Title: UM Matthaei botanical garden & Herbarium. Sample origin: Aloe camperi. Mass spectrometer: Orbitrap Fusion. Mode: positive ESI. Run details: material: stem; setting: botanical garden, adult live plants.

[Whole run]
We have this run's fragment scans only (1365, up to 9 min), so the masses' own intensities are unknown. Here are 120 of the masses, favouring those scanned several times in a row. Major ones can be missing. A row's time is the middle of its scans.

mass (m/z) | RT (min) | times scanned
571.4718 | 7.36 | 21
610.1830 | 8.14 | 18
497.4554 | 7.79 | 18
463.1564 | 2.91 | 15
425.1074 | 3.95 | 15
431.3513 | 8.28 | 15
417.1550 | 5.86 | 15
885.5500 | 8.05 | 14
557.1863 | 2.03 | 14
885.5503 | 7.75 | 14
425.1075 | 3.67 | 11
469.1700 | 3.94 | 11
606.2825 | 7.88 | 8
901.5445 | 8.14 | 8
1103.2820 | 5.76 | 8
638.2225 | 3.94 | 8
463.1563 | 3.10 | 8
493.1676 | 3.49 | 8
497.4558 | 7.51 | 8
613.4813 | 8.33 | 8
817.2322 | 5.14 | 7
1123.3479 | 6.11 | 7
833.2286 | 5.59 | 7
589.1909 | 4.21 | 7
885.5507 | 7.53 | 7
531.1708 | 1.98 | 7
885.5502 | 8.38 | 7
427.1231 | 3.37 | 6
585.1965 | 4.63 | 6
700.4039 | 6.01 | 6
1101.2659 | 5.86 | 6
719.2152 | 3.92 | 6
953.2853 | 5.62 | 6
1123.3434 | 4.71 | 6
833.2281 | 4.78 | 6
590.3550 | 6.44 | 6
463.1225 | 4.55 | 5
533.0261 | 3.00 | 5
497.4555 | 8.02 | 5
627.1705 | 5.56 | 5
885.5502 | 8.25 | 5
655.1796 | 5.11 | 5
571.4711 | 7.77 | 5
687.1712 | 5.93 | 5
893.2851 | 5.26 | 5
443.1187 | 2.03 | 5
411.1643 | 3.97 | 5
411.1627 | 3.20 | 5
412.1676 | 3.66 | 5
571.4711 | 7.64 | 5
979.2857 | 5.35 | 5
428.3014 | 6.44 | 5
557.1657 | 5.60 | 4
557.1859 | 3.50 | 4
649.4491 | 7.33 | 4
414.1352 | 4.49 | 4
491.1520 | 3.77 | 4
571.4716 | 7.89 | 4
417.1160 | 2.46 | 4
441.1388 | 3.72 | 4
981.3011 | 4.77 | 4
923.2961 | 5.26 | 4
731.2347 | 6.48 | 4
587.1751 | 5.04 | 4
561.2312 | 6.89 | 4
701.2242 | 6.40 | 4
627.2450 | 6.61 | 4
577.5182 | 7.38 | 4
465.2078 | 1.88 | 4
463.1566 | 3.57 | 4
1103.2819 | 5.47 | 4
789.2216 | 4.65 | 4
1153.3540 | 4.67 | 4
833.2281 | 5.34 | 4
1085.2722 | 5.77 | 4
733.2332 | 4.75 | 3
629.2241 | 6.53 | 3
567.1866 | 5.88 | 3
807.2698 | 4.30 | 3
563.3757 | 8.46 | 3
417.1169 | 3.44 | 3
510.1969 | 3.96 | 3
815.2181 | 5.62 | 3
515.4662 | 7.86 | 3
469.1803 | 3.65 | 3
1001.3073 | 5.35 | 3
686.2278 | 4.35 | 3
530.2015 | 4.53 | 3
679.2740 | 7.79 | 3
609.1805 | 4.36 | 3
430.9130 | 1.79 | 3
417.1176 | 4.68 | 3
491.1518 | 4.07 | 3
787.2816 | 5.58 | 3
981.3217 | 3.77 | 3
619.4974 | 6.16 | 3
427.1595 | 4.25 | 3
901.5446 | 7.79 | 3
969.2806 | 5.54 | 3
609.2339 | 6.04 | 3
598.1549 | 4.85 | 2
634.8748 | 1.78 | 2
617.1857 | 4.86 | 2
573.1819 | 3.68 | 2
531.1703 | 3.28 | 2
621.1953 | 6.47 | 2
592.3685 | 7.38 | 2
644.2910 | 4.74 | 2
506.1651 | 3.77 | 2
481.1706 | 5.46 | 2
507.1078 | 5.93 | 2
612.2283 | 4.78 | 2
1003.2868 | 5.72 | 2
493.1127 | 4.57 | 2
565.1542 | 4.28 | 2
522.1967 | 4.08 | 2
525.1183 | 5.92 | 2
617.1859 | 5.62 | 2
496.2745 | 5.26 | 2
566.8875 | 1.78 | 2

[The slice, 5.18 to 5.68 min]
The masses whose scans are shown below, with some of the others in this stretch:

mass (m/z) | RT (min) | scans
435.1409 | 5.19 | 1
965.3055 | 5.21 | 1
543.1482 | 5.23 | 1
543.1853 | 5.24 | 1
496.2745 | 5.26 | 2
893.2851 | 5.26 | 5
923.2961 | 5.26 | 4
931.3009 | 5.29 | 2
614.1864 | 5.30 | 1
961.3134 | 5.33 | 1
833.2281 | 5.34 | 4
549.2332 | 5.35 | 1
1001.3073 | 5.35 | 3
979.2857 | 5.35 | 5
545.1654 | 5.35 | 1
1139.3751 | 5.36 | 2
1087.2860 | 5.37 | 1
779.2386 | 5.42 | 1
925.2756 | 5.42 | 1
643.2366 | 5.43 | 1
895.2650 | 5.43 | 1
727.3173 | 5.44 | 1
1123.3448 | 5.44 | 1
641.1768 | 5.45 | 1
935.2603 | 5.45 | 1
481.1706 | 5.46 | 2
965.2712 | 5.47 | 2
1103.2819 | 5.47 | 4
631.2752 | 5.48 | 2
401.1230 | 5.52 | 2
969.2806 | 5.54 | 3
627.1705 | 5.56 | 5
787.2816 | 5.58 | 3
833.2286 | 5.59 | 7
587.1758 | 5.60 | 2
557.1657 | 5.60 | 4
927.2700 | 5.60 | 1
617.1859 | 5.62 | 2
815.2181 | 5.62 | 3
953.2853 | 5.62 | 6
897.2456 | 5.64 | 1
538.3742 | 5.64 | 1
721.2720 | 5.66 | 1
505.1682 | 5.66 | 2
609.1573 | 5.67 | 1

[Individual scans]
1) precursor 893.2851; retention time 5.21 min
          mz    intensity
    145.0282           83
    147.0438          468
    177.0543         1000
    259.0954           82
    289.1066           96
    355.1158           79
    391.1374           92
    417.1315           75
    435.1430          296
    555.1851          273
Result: Ion formula probably C43H50NaO19+. This ion alone may not settle the call. (p = 0.58).
Peak formulas, by exact mass: 355.1158 C18H20NaO6+; 289.1066 C16H17O5+; 177.0543 C10H9O3+; 147.0438 C9H7O2+; 145.0282 C9H5O2+

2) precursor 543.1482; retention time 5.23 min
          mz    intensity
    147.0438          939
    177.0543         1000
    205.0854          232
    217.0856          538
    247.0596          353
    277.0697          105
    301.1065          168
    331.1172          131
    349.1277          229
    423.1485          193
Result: [M+H-H2O]+ of C27H28O13; best candidate, uncertain: 5-O-caffeoyl-4-O-sinapoylquinic acid, COc1cc(C=CC(=O)OC2C(O)CC(O)(C(=O)O)CC2OC(=O)C=Cc2ccc(O)c(O)c2)cc(OC)c1O. This scan alone may not settle the call. (p = 0.55).
Possible structures for C27H28O13 [M+H-H2O]+ (probability): 5-O-caffeoyl-4-O-sinapoylquinic acid, COc1cc(C=CC(=O)OC2C(O)CC(O)(C(=O)O)CC2OC(=O)C=Cc2ccc(O)c(O)c2)cc(OC)c1O: 55%; COc1cc(C=CC(=O)OC2(C(=O)O)CC(O)C(O)C(OC(=O)C=Cc3ccc(O)c(O)c3)C2)cc(OC)c1O: 4%; COc1cc(C=CC(=O)OC2CC(O)(C(=O)O)CC(O)C2OC(=O)C=Cc2ccc(O)c(O)c2)cc(OC)c1O (in silico): 3%; something else: 38%
Peak formulas, by exact mass: 349.1277 C18H21O7+ (loss of C9H6O5); 331.1172 C18H19O6+; 301.1065 C17H17O5+; 277.0697 C14H13O6+; 247.0596 C13H11O5+; 217.0856 C13H13O3+; 205.0854 C12H13O3+; 177.0543 C10H9O3+; 147.0438 C9H7O2+

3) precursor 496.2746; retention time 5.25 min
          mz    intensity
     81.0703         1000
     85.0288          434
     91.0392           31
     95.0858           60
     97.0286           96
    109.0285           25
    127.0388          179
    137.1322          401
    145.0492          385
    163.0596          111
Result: Tentatively Jasminoside N, CC(C)=CCCC(C)=CCOC1OC(COC2OC(CO)C(O)C(O)C2O)C(O)C(O)C1O or a related isomer (C22H38O11, [M+NH4]+). (p = 0.51). Likely class: Prenol lipids.
Possible structures for C22H38O11 [M+NH4]+ (probability): Jasminoside N, CC(C)=CCCC(C)=CCOC1OC(COC2OC(CO)C(O)C(O)C2O)C(O)C(O)C1O: 12%; C=CC(C)(CCC=C(C)C)OC1OC(CO)C(OC2OC(CO)C(O)C(O)C2O)C(O)C1O: 9%; CC(C)=CCCC(C)=CCOC1OC(CO)C(OC2OC(CO)C(O)C(O)C2O)C(O)C1O: 6%; C=CC(C)(CCC=C(C)C)OC1OC(COC2OC(CO)C(O)C(O)C2O)C(O)C(O)C1O (in silico): 3%; something else: 70%
Peak formulas, by exact mass: 163.0596 C6H11O5+; 145.0492 C6H9O4+; 137.1322 C10H17+; 127.0388 C6H7O3+; 97.0286 C5H5O2+; 95.0858 C7H11+; 85.0288 C4H5O2+; 81.0703 C6H9+

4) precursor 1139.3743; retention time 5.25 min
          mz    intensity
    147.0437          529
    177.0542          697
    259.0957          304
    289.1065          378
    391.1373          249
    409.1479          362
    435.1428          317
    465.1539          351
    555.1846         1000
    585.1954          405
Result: Ion formula probably C50H68NaO28+. This ion alone may not settle the call. (p = 0.73).
Peak formulas, by exact mass: 289.1065 C16H17O5+; 177.0542 C10H9O3+; 147.0437 C9H7O2+

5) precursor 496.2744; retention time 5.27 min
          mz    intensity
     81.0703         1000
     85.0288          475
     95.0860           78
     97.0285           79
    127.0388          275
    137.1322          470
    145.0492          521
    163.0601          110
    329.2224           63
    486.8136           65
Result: Tentatively Jasminoside N, CC(C)=CCCC(C)=CCOC1OC(COC2OC(CO)C(O)C(O)C2O)C(O)C(O)C1O or a related isomer (C22H38O11, [M+NH4]+). (p = 0.51). Likely class: Prenol lipids.
Possible structures for C22H38O11 [M+NH4]+ (probability): Jasminoside N, CC(C)=CCCC(C)=CCOC1OC(COC2OC(CO)C(O)C(O)C2O)C(O)C(O)C1O: 12%; C=CC(C)(CCC=C(C)C)OC1OC(CO)C(OC2OC(CO)C(O)C(O)C2O)C(O)C1O: 9%; CC(C)=CCCC(C)=CCOC1OC(CO)C(OC2OC(CO)C(O)C(O)C2O)C(O)C1O: 6%; C=CC(C)(CCC=C(C)C)OC1OC(COC2OC(CO)C(O)C(O)C2O)C(O)C(O)C1O (in silico): 3%; something else: 70%
Peak formulas, by exact mass: 163.0601 C6H11O5+; 145.0492 C6H9O4+; 137.1322 C10H17+; 127.0388 C6H7O3+; 97.0285 C5H5O2+; 95.0860 C7H11+; 85.0288 C4H5O2+; 81.0703 C6H9+

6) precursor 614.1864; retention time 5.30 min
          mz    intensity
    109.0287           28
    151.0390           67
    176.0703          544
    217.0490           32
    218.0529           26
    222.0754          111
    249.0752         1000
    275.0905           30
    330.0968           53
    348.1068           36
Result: Ion formula probably C30H32NO13+. (p = 0.73).
Peak formulas, by exact mass: 330.0968 C17H16NO6+; 249.0752 C13H13O5+; 222.0754 C11H12NO4+; 176.0703 C10H10NO2+; 151.0390 C8H7O3+

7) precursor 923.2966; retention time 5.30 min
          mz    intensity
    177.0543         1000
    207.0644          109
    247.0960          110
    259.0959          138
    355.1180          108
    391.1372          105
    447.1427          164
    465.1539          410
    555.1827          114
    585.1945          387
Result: Ion formula probably C44H52NaO20+. This ion alone may not settle the call. (p = 0.67).
Peak formulas, by exact mass: 555.1827 C27H32NaO11+; 355.1180 C20H19O6+; 259.0959 C15H15O4+; 247.0960 C14H15O4+; 207.0644 C11H11O4+; 177.0543 C10H9O3+

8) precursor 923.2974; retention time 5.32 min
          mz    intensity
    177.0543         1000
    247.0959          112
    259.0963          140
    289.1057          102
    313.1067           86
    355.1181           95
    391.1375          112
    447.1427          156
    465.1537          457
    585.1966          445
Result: Ion formula probably C44H52NaO20+. This ion alone may not settle the call. (p = 0.57).
Peak formulas, by exact mass: 355.1181 C20H19O6+; 313.1067 C18H17O5+; 289.1057 C14H18NaO5+; 259.0963 C15H15O4+; 247.0959 C14H15O4+; 177.0543 C10H9O3+

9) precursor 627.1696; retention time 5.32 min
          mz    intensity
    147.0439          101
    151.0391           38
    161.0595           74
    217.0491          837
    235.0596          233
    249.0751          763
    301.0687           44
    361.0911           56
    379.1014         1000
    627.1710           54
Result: Ion formula probably C31H31O14+. (p = 0.65).
Peak formulas, by exact mass: 627.1710 precursor; 379.1014 C18H19O9+; 361.0911 C18H17O8+; 249.0751 C13H13O5+; 235.0596 C12H11O5+; 217.0491 C12H9O4+; 161.0595 C10H9O2+; 147.0439 C9H7O2+

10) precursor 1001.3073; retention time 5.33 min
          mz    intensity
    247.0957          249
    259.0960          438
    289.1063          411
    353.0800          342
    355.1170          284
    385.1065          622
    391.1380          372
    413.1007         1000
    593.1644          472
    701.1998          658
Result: Not annotated.

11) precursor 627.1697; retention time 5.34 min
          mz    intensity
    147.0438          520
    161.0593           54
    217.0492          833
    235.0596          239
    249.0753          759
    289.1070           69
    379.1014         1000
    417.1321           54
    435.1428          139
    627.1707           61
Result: Ion formula probably C31H31O14+. (p = 0.65).
Peak formulas, by exact mass: 627.1707 precursor; 435.1428 C25H23O7+ (loss of C6H8O7); 417.1321 C25H21O6+; 379.1014 C18H19O9+; 289.1070 C16H17O5+; 249.0753 C13H13O5+; 235.0596 C12H11O5+; 217.0492 C12H9O4+; 161.0593 C10H9O2+; 147.0438 C9H7O2+

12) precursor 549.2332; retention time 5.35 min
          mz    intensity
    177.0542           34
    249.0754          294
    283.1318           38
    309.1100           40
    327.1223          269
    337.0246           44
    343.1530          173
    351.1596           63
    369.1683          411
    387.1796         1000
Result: Composition C28H37O11+; not identified further. (p = 0.97).
Peak formulas, by exact mass: 387.1796 C22H27O6+ (loss of C6H10O5); 369.1683 C22H25O5+ (loss of C6H12O6); 351.1596 C22H23O4+ (loss of C6H14O7); 343.1530 C20H23O5+; 327.1223 C19H19O5+; 249.0754 C13H13O5+

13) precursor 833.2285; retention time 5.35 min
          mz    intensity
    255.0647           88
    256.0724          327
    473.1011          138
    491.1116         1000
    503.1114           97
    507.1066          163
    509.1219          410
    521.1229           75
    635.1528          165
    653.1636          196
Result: C42H41O18+; most likely C42H40O18 as [M+H]+. No structure assigned. (p = 0.97). Likely class: Anthracenes.
Peak formulas, by exact mass: 653.1636 C36H29O12+ (loss of C6H12O6); 635.1528 C36H27O11+ (loss of C6H14O7); 521.1229 C31H21O8+; 509.1219 C30H21O8+; 507.1066 C30H19O8+; 503.1114 C31H19O7+; 491.1116 C30H19O7+; 473.1011 C30H17O6+; 256.0724 C15H12O4+•; 255.0647 C15H11O4+

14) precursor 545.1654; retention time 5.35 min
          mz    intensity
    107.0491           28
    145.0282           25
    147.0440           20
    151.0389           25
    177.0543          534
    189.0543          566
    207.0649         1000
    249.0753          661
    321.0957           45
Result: Ion formula probably C27H29O12+. (p = 0.90).
Peak formulas, by exact mass: 321.0957 C16H17O7+; 249.0753 C13H13O5+; 207.0649 C11H11O4+; 189.0543 C11H9O3+; 177.0543 C10H9O3+

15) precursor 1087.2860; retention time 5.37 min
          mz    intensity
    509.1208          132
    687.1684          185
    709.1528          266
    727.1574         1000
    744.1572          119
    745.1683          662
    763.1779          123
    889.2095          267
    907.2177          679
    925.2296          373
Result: Losses from the precursor: C12H20O10 to 763.1779.

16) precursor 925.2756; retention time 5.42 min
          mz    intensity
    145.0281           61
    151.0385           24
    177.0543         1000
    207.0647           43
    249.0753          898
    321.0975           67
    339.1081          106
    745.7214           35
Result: Ion formula probably C45H49O21+. (p = 0.57).
Possible structures for C45H48O21 [M+H]+ (probability): COc1cc(C=CC(=O)OCC2OC(COC(=O)C=Cc3ccc(O)cc3)(OC3OC(COC(C)=O)C(O)C(O)C3OC(C)=O)C(OC(=O)C=Cc3ccc(O)c(OC)c3)C2O)ccc1O: 26%; something else: 74%
Peak formulas, by exact mass: 339.1081 C16H19O8+; 321.0975 C16H17O7+; 249.0753 C13H13O5+; 207.0647 C11H11O4+; 177.0543 C10H9O3+; 145.0281 C9H5O2+

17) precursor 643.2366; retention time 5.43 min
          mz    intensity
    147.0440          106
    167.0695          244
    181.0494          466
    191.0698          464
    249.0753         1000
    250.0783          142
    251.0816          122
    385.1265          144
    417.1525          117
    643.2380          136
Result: C33H39O13+; most likely C33H38O13 as [M+H]+. No structure assigned. (p = 0.79).
Possible structures for C33H38O13 [M+H]+ (probability): HDPP-syringaresinol, COc1cc(C(=O)C(CO)Oc2c(OC)cc(C3OCC4C(c5cc(OC)c(O)c(OC)c5)OCC34)cc2OC)cc(OC)c1O (in silico): 10%; something else: 90%
Peak formulas, by exact mass: 643.2380 precursor; 249.0753 C13H13O5+; 191.0698 C11H11O3+; 181.0494 C9H9O4+; 167.0695 C9H11O3+; 147.0440 C9H7O2+

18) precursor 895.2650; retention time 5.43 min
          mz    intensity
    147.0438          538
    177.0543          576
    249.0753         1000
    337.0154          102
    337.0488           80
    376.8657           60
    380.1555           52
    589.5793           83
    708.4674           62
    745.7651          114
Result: Tentatively Smilaside f, COc1cc(C=CC(=O)OCC2OC(COC(=O)C=Cc3ccc(O)cc3)(OC3OC(COC(C)=O)C(O)C(O)C3OC(C)=O)C(OC(=O)C=Cc3ccc(O)cc3)C2O)ccc1O or a related isomer (C44H46O20, [M+H]+). (p = 0.51).
Possible structures for C44H46O20 [M+H]+ (probability): Smilaside f, COc1cc(C=CC(=O)OCC2OC(COC(=O)C=Cc3ccc(O)cc3)(OC3OC(COC(C)=O)C(O)C(O)C3OC(C)=O)C(OC(=O)C=Cc3ccc(O)cc3)C2O)ccc1O: 20%; COc1cc(C=CC(=O)OCC2OC(OC3(COC(C)=O)OC(COC(=O)C=Cc4ccc(O)cc4)C(O)C3OC(=O)C=Cc3ccc(O)cc3)C(OC(C)=O)C(O)C2O)ccc1O: 7%; COc1cc(-c2c(C)cc(OC3OC(CO)C(O)C(OC(=O)C=Cc4ccc(O)c(OC)c4)C3O)cc2OC2OC(CO)C(O)C(O)C2OC(=O)C=Cc2ccc(O)cc2)oc(=O)c1 (in silico): 3%; something else: 70%
Peak formulas, by exact mass: 249.0753 C13H13O5+; 177.0543 C10H9O3+; 147.0438 C9H7O2+

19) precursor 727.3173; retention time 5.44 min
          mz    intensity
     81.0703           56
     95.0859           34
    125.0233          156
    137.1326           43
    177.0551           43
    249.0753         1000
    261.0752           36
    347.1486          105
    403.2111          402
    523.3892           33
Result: Ion formula probably C35H51O16+. (p = 0.58).
Peak formulas, by exact mass: 403.2111 C23H31O6+; 347.1486 C19H23O6+; 249.0753 C13H13O5+; 177.0551 C10H9O3+; 137.1326 C10H17+; 125.0233 C6H5O3+; 81.0703 C6H9+

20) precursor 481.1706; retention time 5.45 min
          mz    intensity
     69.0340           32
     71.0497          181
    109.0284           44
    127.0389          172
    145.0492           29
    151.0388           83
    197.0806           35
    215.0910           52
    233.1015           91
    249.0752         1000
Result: Composition C23H29O11+; not identified further. (p = 0.97).
Peak formulas, by exact mass: 249.0752 C13H13O5+; 233.1015 C10H17O6+; 215.0910 C10H15O5+; 151.0388 C8H7O3+; 127.0389 C6H7O3+; 109.0284 C6H5O2+; 71.0497 C4H7O+

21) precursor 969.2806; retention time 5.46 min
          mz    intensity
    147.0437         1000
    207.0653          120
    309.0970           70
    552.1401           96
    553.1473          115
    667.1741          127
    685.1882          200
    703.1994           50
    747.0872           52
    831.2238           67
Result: Ion formula probably C50H49O20+. (p = 0.64).
Peak formulas, by exact mass: 747.0872 C35H23O19+; 703.1994 C37H35O14+; 667.1741 C26H35O20+; 553.1473 C32H25O9+; 309.0970 C15H17O7+; 207.0653 C11H11O4+; 147.0437 C9H7O2+

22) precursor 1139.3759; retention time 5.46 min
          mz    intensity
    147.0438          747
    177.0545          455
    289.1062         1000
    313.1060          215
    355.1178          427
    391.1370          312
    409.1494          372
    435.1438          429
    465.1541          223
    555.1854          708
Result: C50H68NaO28+; most likely C25H34O14 as [2M+Na]+. No structure assigned. This ion alone may not settle the call. (p = 0.76).
Peak formulas, by exact mass: 391.1370 C18H24NaO8+; 355.1178 C20H19O6+; 177.0545 C10H9O3+; 147.0438 C9H7O2+

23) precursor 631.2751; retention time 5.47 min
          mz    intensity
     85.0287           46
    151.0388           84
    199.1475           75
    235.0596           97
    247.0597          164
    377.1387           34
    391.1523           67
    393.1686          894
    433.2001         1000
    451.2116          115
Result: Ion formula probably C33H43O12+. (p = 0.64).
Peak formulas, by exact mass: 451.2116 C27H31O6+ (loss of C6H12O6); 433.2001 C27H29O5+ (loss of C6H14O7); 393.1686 C24H25O5+; 247.0597 C13H11O5+; 235.0596 C12H11O5+; 199.1475 C15H19+; 151.0388 C8H7O3+; 85.0287 C4H5O2+

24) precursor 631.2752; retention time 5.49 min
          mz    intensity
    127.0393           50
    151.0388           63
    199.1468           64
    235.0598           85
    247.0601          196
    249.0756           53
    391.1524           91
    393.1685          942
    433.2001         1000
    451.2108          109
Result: Ion formula probably C33H43O12+. (p = 0.64).
Peak formulas, by exact mass: 451.2108 C27H31O6+ (loss of C6H12O6); 433.2001 C27H29O5+ (loss of C6H14O7); 393.1685 C24H25O5+; 391.1524 C24H23O5+; 249.0756 C13H13O5+; 247.0601 C13H11O5+; 235.0598 C12H11O5+; 151.0388 C8H7O3+; 127.0393 C6H7O3+

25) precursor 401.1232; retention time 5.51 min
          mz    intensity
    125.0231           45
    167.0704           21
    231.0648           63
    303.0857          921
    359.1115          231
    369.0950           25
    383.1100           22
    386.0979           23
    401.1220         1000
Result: Ion formula probably C21H21O8+. (p = 0.79).
Peak formulas, by exact mass: 401.1220 precursor; 359.1115 C19H19O7+ (loss of C2H2O); 303.0857 C16H15O6+ (loss of C5H6O2); 231.0648 C13H11O4+ (loss of C8H10O4); 125.0231 C6H5O3+

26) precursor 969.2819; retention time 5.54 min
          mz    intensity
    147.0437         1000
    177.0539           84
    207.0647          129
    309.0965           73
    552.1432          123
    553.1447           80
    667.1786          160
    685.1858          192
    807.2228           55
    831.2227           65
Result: Ion formula probably C50H49O20+. (p = 0.64).
Peak formulas, by exact mass: 667.1786 C37H31O12+; 552.1432 C32H24O9+•; 309.0965 C15H17O7+; 207.0647 C11H11O4+; 177.0539 C10H9O3+; 147.0437 C9H7O2+

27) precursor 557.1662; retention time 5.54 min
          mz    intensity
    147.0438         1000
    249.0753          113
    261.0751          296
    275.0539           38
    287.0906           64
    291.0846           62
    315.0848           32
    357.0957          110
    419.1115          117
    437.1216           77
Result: Tentatively Aloenin-2'-p-coumaroyl ester, COc1cc(-c2c(C)cc(O)cc2OC2OC(CO)C(O)C(O)C2OC(=O)C=Cc2ccc(O)cc2)oc(=O)c1 or a related isomer (C28H28O12, [M+H]+). This scan alone may not settle the call. (p = 0.58).
Peak formulas, by exact mass: 437.1216 C24H21O8+ (loss of C4H8O4); 419.1115 C24H19O7+ (loss of C4H10O5); 357.0957 C19H17O7+; 287.0906 C16H15O5+; 261.0751 C14H13O5+; 249.0753 C13H13O5+; 147.0438 C9H7O2+

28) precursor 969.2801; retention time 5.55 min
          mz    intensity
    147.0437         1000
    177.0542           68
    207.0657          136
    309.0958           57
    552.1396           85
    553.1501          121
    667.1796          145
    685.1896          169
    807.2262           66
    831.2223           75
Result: Ion formula probably C50H49O20+. (p = 0.64).
Peak formulas, by exact mass: 807.2262 C44H39O15+ (loss of C6H10O5); 685.1896 C37H33O13+; 667.1796 C37H31O12+; 553.1501 C32H25O9+; 309.0958 C15H17O7+; 207.0657 C11H11O4+; 177.0542 C10H9O3+; 147.0437 C9H7O2+

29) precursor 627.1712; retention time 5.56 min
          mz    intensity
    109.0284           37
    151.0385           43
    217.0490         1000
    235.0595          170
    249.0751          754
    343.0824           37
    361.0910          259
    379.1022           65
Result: Ion formula probably C31H31O14+. (p = 0.65).
Peak formulas, by exact mass: 379.1022 C18H19O9+; 361.0910 C18H17O8+; 249.0751 C13H13O5+; 235.0595 C12H11O5+; 217.0490 C12H9O4+; 151.0385 C8H7O3+

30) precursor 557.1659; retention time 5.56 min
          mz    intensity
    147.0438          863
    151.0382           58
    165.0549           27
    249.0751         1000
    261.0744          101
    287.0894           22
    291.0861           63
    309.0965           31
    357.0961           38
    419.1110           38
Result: Tentatively Aloenin-2'-p-coumaroyl ester, COc1cc(-c2c(C)cc(O)cc2OC2OC(CO)C(O)C(O)C2OC(=O)C=Cc2ccc(O)cc2)oc(=O)c1 or a related isomer (C28H28O12, [M+H]+). (p = 0.51).
Possible structures for C28H28O12 [M+H]+ (probability): Aloenin-2'-p-coumaroyl ester, COc1cc(-c2c(C)cc(O)cc2OC2OC(CO)C(O)C(O)C2OC(=O)C=Cc2ccc(O)cc2)oc(=O)c1: 36%; COc1cc(-c2c(C)cc(O)cc2OC2OC(COC(=O)C=Cc3ccc(O)cc3)C(O)C(O)C2O)oc(=O)c1: 18%; something else: 46%
Peak formulas, by exact mass: 291.0861 C15H15O6+; 249.0751 C13H13O5+; 151.0382 C8H7O3+; 147.0438 C9H7O2+

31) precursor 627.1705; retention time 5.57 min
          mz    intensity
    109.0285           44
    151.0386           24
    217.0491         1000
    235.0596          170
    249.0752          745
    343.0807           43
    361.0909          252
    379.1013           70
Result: Ion formula probably C31H31O14+. (p = 0.65).
Peak formulas, by exact mass: 379.1013 C18H19O9+; 361.0909 C18H17O8+; 343.0807 C18H15O7+; 249.0752 C13H13O5+; 235.0596 C12H11O5+; 217.0491 C12H9O4+; 109.0285 C6H5O2+

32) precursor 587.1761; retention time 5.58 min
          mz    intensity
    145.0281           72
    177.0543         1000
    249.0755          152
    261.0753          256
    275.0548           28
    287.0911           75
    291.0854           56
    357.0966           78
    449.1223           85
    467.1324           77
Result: C29H31O13+; most likely C29H30O13 as [M+H]+. No structure assigned. (p = 0.94).
Possible structures for C29H30O13 [M+H]+ (probability): COc1cc(-c2c(C)cc(O)cc2OC2OC(COC(=O)C=Cc3ccc(O)c(OC)c3)C(O)C(O)C2O)oc(=O)c1: 20%; COc1cc(-c2c(C)cc(O)cc2OC2OC(CO)C(O)C(O)C2OC(=O)C=Cc2ccc(O)c(OC)c2)oc(=O)c1 (in silico): 12%; something else: 68%
Peak formulas, by exact mass: 467.1324 C25H23O9+ (loss of C4H8O4); 449.1223 C25H21O8+ (loss of C4H10O5); 357.0966 C19H17O7+; 291.0854 C15H15O6+; 287.0911 C16H15O5+; 261.0753 C14H13O5+; 249.0755 C13H13O5+; 177.0543 C10H9O3+; 145.0281 C9H5O2+

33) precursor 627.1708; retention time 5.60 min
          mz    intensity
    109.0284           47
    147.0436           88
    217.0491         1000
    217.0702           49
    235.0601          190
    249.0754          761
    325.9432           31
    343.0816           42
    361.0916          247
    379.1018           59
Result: Ion formula probably C31H31O14+. (p = 0.65).
Peak formulas, by exact mass: 379.1018 C18H19O9+; 361.0916 C18H17O8+; 343.0816 C18H15O7+; 249.0754 C13H13O5+; 235.0601 C12H11O5+; 217.0702 C9H13O6+; 217.0491 C12H9O4+; 147.0436 C9H7O2+; 109.0284 C6H5O2+

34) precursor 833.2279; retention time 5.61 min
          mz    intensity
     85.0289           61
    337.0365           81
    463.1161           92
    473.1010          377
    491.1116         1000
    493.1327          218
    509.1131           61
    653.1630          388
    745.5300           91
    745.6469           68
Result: C42H41O18+; most likely C42H40O18 as [M+H]+. No structure assigned. (p = 0.94). Likely class: Anthracenes.
Peak formulas, by exact mass: 653.1630 C36H29O12+ (loss of C6H12O6); 509.1131 C19H25O16+; 493.1327 C23H25O12+; 491.1116 C30H19O7+; 473.1010 C30H17O6+; 463.1161 C29H19O6+; 85.0289 C4H5O2+

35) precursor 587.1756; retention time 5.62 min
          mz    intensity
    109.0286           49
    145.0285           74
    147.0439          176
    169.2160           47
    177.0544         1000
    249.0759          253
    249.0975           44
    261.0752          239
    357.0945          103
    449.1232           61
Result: C29H31O13+; most likely C29H30O13 as [M+H]+. No structure assigned. (p = 0.96). Likely class: Cinnamic acids and derivatives.
Possible structures for C29H30O13 [M+H]+ (probability): COc1cc(-c2c(C)cc(O)cc2OC2OC(COC(=O)C=Cc3ccc(O)c(OC)c3)C(O)C(O)C2O)oc(=O)c1: 20%; COc1cc(-c2c(C)cc(O)cc2OC2OC(CO)C(O)C(O)C2OC(=O)C=Cc2ccc(O)c(OC)c2)oc(=O)c1 (in silico): 12%; something else: 68%
Peak formulas, by exact mass: 449.1232 C25H21O8+ (loss of C4H10O5); 261.0752 C14H13O5+; 249.0975 C10H17O7+; 249.0759 C13H13O5+; 177.0544 C10H9O3+; 147.0439 C9H7O2+; 145.0285 C9H5O2+; 109.0286 C6H5O2+

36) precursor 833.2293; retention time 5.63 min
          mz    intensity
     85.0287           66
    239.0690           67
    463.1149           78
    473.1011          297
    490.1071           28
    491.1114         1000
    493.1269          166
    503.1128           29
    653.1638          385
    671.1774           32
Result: C42H41O18+; most likely C42H40O18 as [M+H]+. No structure assigned. (p = 0.95).
Peak formulas, by exact mass: 653.1638 C36H29O12+ (loss of C6H12O6); 493.1269 C30H21O7+; 491.1114 C30H19O7+; 473.1011 C30H17O6+; 85.0287 C4H5O2+

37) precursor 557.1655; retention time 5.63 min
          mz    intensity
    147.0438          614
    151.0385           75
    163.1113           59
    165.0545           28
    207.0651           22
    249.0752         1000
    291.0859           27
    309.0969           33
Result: Tentatively Aloenin-2'-p-coumaroyl ester, COc1cc(-c2c(C)cc(O)cc2OC2OC(CO)C(O)C(O)C2OC(=O)C=Cc2ccc(O)cc2)oc(=O)c1 or a related isomer (C28H28O12, [M+H]+). (p = 0.52).
Possible structures for C28H28O12 [M+H]+ (probability): Aloenin-2'-p-coumaroyl ester, COc1cc(-c2c(C)cc(O)cc2OC2OC(CO)C(O)C(O)C2OC(=O)C=Cc2ccc(O)cc2)oc(=O)c1: 36%; COc1cc(-c2c(C)cc(O)cc2OC2OC(COC(=O)C=Cc3ccc(O)cc3)C(O)C(O)C2O)oc(=O)c1: 18%; something else: 46%
Peak formulas, by exact mass: 249.0752 C13H13O5+; 163.1113 C11H15O+; 151.0385 C8H7O3+; 147.0438 C9H7O2+

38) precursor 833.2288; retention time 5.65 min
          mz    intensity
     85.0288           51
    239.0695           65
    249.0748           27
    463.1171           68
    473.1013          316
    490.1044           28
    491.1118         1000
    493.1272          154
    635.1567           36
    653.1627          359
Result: C42H41O18+; most likely C42H40O18 as [M+H]+. No structure assigned. (p = 0.95). Likely class: Anthracenes.
Peak formulas, by exact mass: 653.1627 C36H29O12+ (loss of C6H12O6); 493.1272 C30H21O7+; 491.1118 C30H19O7+; 473.1013 C30H17O6+; 463.1171 C29H19O6+; 239.0695 C15H11O3+; 85.0288 C4H5O2+

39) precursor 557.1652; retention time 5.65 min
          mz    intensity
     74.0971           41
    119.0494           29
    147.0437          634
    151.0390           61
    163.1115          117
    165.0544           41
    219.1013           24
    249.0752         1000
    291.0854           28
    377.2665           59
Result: Tentatively Aloenin-2'-p-coumaroyl ester, COc1cc(-c2c(C)cc(O)cc2OC2OC(CO)C(O)C(O)C2OC(=O)C=Cc2ccc(O)cc2)oc(=O)c1 or a related isomer (C28H28O12, [M+H]+). (p = 0.51).
Possible structures for C28H28O12 [M+H]+ (probability): Aloenin-2'-p-coumaroyl ester, COc1cc(-c2c(C)cc(O)cc2OC2OC(CO)C(O)C(O)C2OC(=O)C=Cc2ccc(O)cc2)oc(=O)c1: 36%; COc1cc(-c2c(C)cc(O)cc2OC2OC(COC(=O)C=Cc3ccc(O)cc3)C(O)C(O)C2O)oc(=O)c1: 18%; something else: 46%
Peak formulas, by exact mass: 249.0752 C13H13O5+; 165.0544 C9H9O3+; 163.1115 C11H15O+; 151.0390 C8H7O3+; 147.0437 C9H7O2+

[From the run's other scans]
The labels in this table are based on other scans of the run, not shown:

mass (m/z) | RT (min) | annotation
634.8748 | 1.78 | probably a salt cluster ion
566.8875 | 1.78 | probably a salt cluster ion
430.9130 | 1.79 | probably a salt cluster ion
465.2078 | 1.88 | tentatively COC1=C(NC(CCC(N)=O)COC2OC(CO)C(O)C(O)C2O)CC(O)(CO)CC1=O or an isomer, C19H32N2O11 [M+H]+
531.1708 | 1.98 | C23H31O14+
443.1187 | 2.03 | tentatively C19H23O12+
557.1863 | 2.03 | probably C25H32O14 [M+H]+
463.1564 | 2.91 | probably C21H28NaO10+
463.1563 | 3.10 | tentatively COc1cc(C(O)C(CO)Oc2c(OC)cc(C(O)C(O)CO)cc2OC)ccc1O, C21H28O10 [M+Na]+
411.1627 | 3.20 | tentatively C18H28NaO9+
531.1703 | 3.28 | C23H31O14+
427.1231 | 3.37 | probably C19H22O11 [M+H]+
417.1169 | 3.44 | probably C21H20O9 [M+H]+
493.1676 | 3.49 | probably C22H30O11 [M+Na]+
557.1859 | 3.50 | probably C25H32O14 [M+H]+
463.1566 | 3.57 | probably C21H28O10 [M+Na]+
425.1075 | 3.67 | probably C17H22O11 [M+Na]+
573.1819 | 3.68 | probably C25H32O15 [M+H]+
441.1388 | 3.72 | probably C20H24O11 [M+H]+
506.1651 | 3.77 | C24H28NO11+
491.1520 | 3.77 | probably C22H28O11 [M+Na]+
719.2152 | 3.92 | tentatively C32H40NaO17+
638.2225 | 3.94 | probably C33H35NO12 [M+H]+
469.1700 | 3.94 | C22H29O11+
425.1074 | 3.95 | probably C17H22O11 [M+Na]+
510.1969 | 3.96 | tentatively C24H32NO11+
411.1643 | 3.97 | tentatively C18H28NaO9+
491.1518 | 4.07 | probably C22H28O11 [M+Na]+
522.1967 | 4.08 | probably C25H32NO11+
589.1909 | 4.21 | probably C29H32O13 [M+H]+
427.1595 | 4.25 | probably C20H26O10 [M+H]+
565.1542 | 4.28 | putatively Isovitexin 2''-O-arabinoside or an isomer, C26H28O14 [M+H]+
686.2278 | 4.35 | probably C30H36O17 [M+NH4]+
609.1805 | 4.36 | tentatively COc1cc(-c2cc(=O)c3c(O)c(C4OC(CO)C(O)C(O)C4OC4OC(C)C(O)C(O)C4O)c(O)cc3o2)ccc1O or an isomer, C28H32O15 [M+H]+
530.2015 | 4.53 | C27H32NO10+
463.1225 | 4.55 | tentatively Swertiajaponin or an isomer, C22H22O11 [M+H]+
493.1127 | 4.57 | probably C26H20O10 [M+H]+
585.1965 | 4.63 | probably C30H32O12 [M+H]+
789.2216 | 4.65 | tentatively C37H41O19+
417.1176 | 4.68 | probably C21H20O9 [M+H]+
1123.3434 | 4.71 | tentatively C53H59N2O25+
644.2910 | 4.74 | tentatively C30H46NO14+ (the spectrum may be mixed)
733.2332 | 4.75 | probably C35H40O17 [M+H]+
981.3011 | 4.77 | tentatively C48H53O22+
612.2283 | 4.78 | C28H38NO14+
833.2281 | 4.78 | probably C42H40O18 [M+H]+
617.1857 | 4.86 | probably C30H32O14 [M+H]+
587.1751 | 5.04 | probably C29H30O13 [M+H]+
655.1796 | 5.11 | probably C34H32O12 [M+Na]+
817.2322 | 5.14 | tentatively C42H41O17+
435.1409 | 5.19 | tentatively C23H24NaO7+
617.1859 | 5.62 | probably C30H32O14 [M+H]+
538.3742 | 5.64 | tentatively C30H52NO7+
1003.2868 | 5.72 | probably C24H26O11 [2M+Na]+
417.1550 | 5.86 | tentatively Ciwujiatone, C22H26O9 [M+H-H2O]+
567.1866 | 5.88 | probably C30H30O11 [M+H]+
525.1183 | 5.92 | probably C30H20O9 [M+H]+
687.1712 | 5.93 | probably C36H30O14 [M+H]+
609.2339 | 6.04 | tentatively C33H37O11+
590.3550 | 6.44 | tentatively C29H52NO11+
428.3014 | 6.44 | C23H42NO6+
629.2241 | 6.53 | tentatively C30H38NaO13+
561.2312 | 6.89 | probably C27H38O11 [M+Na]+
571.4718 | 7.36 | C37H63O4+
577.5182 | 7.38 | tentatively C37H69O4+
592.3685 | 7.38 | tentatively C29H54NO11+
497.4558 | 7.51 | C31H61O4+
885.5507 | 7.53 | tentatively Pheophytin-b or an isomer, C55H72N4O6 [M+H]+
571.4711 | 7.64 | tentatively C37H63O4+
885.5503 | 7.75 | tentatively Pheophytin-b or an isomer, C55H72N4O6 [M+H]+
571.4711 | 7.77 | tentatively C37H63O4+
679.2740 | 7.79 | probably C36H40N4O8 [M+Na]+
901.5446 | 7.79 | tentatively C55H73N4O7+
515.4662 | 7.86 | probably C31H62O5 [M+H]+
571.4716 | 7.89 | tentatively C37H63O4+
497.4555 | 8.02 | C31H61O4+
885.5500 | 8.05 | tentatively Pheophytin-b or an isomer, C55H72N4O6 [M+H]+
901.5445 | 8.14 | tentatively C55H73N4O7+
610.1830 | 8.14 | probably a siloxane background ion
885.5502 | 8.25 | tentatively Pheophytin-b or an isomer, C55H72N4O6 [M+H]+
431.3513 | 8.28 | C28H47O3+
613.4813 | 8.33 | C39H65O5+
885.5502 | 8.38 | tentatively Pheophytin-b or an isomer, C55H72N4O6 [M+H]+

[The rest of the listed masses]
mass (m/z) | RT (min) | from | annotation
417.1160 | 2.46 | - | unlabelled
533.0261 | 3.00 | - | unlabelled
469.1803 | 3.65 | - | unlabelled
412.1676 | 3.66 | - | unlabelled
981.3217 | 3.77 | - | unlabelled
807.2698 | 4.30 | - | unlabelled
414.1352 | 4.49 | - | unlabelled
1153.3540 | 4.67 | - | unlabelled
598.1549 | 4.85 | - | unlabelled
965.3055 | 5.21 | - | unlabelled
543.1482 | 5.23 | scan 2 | tentatively 5-O-caffeoyl-4-O-sinapoylquinic acid, C27H28O13 [M+H-H2O]+
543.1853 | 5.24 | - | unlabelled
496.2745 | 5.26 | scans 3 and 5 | tentatively Jasminoside N or an isomer, C22H38O11 [M+NH4]+
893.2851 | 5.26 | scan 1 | tentatively C43H50NaO19+
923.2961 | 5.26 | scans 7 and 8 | tentatively C44H52NaO20+
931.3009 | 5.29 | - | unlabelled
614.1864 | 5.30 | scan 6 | tentatively C30H32NO13+
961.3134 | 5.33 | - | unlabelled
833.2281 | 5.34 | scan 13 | probably C42H40O18 [M+H]+
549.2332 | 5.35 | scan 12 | C28H37O11+
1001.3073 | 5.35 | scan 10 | unlabelled
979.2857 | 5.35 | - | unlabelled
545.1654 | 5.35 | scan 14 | tentatively C27H29O12+
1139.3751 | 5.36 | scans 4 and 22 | probably C25H34O14 [2M+Na]+
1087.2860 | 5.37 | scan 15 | unlabelled
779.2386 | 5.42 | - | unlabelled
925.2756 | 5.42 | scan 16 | tentatively C45H49O21+
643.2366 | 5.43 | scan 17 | probably C33H38O13 [M+H]+
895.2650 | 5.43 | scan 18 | tentatively Smilaside f or an isomer, C44H46O20 [M+H]+
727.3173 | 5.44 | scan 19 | tentatively C35H51O16+
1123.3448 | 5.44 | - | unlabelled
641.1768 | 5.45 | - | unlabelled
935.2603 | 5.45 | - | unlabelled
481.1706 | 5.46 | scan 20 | C23H29O11+
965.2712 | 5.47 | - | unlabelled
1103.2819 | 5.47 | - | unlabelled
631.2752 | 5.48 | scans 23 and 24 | tentatively C33H43O12+
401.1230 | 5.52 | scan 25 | tentatively C21H21O8+
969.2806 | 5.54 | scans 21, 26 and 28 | tentatively C50H49O20+
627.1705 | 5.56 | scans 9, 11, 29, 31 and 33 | tentatively C31H31O14+
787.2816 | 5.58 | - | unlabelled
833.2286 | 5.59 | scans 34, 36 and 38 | probably C42H40O18 [M+H]+
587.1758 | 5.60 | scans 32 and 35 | probably C29H30O13 [M+H]+
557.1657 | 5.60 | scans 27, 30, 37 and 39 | tentatively Aloenin-2'-p-coumaroyl ester or an isomer, C28H28O12 [M+H]+
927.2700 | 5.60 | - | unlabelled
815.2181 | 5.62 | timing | probably [M+H-H2O]+ of the molecule that gives 833.2286 (C42H40O18)
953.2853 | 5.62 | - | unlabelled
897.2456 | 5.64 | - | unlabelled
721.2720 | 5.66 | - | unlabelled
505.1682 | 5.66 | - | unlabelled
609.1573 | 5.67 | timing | probably [M+Na]+ of the molecule that gives 587.1758 (C29H30O13)
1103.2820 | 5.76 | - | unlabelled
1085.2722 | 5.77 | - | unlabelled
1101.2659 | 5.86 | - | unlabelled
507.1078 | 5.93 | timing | probably [M+H-H2O]+ of the molecule that gives 525.1183 (C30H20O9)
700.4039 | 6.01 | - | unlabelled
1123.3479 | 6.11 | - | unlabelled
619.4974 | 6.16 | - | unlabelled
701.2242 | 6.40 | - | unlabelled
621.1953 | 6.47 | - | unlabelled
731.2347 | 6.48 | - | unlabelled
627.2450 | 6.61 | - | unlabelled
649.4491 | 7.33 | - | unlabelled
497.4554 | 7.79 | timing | probably [M+H-H2O]+ of the molecule that gives 515.4662 (C31H62O5)
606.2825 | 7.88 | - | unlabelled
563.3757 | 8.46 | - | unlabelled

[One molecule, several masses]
- At 5.59 min, 2 masses probably come from one molecule, C42H40O18: 833.2286 [M+H]+ and 815.2181 [M+H-H2O]+.
- At 5.60 min, 2 masses probably come from one molecule, C29H30O13: 587.1758 [M+H]+ and 609.1573 [M+Na]+.
- At 5.92 min, 2 masses probably come from one molecule, C30H20O9: 525.1183 [M+H]+ and 507.1078 [M+H-H2O]+.
- At 7.86 min, 2 masses probably come from one molecule, C31H62O5: 515.4662 [M+H]+ and 497.4554 [M+H-H2O]+.